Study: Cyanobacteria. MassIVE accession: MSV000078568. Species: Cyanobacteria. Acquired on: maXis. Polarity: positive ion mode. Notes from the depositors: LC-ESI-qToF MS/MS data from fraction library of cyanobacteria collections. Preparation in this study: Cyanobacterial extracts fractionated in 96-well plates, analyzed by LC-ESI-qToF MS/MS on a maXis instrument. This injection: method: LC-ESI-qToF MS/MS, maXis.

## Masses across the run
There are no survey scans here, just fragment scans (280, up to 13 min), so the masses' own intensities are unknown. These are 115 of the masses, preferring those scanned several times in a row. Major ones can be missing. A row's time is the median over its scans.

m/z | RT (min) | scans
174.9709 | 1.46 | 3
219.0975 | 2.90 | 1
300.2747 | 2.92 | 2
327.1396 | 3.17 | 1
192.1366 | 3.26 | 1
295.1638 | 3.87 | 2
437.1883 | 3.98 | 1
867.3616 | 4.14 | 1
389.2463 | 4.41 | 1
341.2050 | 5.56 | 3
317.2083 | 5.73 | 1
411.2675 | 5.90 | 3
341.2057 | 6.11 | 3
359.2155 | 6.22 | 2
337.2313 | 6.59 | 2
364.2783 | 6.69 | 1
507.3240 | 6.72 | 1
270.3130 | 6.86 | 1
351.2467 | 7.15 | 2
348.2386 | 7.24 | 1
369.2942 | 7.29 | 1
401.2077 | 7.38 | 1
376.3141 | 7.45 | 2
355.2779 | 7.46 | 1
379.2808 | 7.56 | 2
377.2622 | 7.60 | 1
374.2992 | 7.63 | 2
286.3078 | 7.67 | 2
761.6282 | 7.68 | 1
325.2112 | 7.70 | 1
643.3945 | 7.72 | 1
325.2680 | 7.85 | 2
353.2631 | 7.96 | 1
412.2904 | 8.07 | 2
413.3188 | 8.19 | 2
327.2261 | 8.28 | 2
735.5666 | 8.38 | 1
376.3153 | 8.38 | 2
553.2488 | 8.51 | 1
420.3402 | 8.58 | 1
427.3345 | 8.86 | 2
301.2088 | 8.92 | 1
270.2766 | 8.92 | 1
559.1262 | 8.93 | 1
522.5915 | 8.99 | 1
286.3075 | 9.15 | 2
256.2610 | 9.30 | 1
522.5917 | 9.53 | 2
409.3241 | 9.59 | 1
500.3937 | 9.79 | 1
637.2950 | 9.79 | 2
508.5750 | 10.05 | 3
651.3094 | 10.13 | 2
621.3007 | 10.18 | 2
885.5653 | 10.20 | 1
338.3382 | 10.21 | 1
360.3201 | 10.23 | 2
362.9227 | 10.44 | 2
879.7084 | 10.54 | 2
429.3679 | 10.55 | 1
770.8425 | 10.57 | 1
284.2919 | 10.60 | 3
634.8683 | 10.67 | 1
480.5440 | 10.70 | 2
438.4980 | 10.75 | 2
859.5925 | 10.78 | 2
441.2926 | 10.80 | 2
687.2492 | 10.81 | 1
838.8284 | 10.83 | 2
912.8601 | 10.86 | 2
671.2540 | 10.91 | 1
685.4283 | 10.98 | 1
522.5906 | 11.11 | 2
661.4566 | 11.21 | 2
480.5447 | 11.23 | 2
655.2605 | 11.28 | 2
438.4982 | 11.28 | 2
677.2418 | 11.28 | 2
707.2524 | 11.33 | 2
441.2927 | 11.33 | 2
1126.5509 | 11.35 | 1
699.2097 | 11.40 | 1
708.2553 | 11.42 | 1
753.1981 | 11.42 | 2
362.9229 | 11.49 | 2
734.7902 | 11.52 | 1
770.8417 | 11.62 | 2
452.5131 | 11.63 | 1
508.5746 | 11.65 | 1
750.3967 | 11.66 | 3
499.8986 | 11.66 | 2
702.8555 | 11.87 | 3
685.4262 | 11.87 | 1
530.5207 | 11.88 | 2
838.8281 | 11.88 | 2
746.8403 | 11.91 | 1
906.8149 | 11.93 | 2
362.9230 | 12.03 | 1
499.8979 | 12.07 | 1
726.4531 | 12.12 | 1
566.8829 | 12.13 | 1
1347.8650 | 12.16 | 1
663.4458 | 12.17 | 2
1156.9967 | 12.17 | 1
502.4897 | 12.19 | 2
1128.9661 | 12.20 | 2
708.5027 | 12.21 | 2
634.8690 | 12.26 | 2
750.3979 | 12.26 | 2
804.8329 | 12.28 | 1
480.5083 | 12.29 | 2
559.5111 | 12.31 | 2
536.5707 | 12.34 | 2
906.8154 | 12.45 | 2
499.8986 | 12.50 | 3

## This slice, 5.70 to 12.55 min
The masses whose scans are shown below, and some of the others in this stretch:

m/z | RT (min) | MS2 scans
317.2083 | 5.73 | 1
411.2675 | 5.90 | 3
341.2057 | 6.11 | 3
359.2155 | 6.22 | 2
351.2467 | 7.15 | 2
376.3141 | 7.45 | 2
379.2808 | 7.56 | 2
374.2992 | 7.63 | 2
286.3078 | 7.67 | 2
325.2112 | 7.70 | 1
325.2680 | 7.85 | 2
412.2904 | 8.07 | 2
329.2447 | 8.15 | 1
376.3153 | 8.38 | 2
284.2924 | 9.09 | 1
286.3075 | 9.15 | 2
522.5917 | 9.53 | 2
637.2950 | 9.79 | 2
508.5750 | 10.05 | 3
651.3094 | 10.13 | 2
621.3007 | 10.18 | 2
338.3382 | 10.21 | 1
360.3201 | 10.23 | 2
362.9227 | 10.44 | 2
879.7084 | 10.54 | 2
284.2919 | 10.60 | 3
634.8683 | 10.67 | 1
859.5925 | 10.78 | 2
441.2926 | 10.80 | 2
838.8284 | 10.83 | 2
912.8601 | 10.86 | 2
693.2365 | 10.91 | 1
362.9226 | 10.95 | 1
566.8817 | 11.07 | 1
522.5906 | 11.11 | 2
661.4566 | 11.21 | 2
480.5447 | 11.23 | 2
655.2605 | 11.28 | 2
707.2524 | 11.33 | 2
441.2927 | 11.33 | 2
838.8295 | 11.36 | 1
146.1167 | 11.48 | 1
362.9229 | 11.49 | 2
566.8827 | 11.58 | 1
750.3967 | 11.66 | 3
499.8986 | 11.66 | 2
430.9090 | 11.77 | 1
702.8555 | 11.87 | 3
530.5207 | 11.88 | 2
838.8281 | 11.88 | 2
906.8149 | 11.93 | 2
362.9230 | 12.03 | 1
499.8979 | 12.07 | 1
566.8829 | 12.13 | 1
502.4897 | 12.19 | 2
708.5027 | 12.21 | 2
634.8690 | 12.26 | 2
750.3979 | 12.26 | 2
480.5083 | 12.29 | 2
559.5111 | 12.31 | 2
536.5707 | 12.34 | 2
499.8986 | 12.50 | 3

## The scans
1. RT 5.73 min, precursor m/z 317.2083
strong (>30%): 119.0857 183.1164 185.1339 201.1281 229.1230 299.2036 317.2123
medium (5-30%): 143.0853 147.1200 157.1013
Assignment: Tentative composition C20H29O3+.
Fragment ions: 119.0857 = C9H11+ | 143.0853 = C11H11+ | 157.1013 = C12H13+ | 183.1164 = C14H15+ | 185.1339 = C14H17+ | 201.1281 = C14H17O+ | 229.1230 = C15H17O2+ | 299.2036 = C20H27O2+ | 317.2123 = precursor

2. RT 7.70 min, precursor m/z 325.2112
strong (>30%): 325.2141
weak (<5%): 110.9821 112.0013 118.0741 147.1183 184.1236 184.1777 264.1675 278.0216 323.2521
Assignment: Tentative composition C20H30NaO2+. Another ion of the same compound would help confirm this.

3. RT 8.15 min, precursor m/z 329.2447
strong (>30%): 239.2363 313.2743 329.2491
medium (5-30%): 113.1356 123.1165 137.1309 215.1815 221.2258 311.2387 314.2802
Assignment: Tentative composition C22H33O2+. This scan alone may not settle the call.

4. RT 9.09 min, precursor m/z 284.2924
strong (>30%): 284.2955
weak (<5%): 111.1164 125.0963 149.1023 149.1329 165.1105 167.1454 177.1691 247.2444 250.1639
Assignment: Tentative composition C18H38NO+. This scan alone may not settle the call.

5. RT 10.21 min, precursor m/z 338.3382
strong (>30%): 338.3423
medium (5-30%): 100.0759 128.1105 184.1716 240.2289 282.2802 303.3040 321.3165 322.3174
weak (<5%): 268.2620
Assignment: A weak lead: FA 22:1 amide, C22H43NO, [M+H]+.
Fragment ions: 100.0759 = C5H10NO+ | 184.1716 = C11H22NO+ | 268.2620 = C17H34NO+ | 282.2802 = C18H36NO+ | 303.3040 = C22H39+ | 321.3165 = C22H41O+ | 338.3423 = precursor

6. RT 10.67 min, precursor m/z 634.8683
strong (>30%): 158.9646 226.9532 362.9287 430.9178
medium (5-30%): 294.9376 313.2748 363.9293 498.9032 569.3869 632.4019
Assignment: Reads as inorganic or metal-containing ion. This scan alone may not settle the call.

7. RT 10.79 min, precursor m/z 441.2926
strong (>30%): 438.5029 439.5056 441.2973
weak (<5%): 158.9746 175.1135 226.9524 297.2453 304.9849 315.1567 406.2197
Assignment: Tentative composition C26H42NaO4+. Some main peaks are unassigned, so the spectrum may be mixed.

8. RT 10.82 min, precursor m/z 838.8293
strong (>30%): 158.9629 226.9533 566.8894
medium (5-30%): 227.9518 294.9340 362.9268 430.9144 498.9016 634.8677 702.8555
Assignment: Likely salt cluster ion: C12H8O20F6Na11+. This scan alone may not settle the call.

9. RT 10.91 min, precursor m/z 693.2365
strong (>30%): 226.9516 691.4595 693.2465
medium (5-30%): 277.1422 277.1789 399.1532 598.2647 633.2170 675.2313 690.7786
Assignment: Tentative composition C31H42NaO16+.

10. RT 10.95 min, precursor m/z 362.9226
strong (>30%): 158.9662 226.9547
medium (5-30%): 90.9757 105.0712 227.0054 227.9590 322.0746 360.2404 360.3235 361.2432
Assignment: Reads as salt cluster ion.

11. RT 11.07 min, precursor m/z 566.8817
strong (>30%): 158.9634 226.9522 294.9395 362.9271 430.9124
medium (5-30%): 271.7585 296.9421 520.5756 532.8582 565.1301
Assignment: Reads as inorganic or metal-containing ion.

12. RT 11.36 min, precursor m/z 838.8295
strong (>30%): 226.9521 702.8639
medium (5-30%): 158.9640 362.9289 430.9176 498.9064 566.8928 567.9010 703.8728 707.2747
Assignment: Likely salt cluster ion: C12H8O20F6Na11+. This scan alone may not settle the call.

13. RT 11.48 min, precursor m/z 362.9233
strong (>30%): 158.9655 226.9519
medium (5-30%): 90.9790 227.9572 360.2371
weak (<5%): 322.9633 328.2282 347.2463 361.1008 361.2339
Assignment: Reads as salt cluster ion.

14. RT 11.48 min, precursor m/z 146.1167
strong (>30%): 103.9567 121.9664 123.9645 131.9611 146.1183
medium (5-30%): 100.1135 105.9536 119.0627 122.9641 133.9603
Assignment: Reads as inorganic or metal-containing ion.

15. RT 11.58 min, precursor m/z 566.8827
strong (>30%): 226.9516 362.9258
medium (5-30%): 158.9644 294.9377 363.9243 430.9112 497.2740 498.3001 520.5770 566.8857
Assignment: Reads as inorganic or metal-containing ion.

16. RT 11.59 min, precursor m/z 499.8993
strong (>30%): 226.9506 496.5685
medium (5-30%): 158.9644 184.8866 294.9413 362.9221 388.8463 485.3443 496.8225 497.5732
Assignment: Reads as inorganic or metal-containing ion.

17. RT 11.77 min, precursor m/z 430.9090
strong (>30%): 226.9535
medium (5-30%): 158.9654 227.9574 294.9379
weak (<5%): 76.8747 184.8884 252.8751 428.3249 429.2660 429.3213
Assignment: Reads as inorganic or metal-containing ion.

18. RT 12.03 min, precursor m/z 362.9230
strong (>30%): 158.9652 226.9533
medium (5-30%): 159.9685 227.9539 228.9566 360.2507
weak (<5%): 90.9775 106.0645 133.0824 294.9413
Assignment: Reads as salt cluster ion.

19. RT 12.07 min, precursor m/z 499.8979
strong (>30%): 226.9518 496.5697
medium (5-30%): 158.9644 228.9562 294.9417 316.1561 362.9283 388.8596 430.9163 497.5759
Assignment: Reads as inorganic or metal-containing ion.

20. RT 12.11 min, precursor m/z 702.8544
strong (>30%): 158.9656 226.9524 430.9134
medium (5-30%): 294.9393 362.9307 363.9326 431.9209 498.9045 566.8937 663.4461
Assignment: Likely salt cluster ion: C10H6O16F6Na9+.

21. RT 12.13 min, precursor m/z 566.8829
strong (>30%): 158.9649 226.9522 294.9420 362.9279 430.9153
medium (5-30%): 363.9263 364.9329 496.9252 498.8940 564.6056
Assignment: Reads as inorganic or metal-containing ion.

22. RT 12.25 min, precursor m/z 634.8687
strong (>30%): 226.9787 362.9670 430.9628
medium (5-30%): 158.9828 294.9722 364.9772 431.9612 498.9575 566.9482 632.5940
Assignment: Reads as inorganic or metal-containing ion. This scan alone may not settle the call.

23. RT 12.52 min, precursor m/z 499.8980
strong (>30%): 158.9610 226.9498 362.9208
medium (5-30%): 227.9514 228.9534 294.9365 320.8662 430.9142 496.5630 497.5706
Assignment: Reads as inorganic or metal-containing ion. This scan alone may not settle the call.

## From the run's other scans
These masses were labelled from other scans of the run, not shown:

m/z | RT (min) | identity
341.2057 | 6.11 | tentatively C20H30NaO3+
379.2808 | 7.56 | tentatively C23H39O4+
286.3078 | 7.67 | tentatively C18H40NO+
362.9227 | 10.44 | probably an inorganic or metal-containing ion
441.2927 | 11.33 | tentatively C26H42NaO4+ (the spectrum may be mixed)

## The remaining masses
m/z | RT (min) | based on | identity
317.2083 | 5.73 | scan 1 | tentatively C20H29O3+
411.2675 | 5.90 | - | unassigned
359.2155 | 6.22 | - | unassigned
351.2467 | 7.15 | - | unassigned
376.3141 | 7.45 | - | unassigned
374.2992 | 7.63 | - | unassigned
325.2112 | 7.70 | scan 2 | tentatively C20H30NaO2+
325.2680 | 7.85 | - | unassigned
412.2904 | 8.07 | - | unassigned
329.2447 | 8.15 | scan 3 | tentatively C22H33O2+
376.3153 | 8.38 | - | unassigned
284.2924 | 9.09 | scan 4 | tentatively C18H38NO+
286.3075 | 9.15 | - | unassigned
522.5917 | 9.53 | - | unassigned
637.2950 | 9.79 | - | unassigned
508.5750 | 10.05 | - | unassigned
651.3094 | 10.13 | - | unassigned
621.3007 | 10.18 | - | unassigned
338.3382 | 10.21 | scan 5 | tentatively FA 22:1 amide, C22H43NO [M+H]+, usually a lab contaminant
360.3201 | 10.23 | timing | probably [M+Na]+ of the molecule that gives 338.3382 (tentatively FA 22:1 amide), usually a lab contaminant
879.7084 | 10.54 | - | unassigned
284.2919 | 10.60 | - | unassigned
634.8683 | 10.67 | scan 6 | probably an inorganic or metal-containing ion
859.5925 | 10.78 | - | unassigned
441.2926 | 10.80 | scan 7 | tentatively C26H42NaO4+ (the spectrum may be mixed)
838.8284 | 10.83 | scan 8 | probably a salt cluster ion
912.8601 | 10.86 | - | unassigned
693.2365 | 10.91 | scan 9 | tentatively C31H42NaO16+
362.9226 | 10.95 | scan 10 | probably a salt cluster ion
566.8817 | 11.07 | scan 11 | probably an inorganic or metal-containing ion
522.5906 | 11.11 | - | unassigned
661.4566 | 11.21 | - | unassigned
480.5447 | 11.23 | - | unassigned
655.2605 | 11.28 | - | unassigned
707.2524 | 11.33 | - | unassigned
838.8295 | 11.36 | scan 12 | probably a salt cluster ion
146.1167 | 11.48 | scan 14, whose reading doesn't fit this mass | unassigned
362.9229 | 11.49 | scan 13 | probably a salt cluster ion
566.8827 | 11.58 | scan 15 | probably an inorganic or metal-containing ion
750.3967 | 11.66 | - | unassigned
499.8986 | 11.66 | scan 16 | probably an inorganic or metal-containing ion
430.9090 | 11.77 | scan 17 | probably an inorganic or metal-containing ion
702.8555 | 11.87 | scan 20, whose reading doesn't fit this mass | unassigned
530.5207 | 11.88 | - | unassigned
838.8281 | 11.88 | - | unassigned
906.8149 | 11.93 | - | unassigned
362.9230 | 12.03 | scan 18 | probably a salt cluster ion
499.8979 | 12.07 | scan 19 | probably an inorganic or metal-containing ion
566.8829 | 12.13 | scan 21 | probably an inorganic or metal-containing ion
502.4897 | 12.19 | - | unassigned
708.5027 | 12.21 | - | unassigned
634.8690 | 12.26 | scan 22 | probably an inorganic or metal-containing ion
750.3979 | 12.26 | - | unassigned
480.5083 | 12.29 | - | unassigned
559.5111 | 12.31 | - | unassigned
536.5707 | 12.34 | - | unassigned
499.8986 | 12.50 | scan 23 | probably an inorganic or metal-containing ion

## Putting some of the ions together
- At 10.21 min, 2 masses probably come from one molecule, tentatively FA 22:1 amide (C22H43NO), usually a lab contaminant: 338.3382 [M+H]+ and 360.3201 [M+Na]+.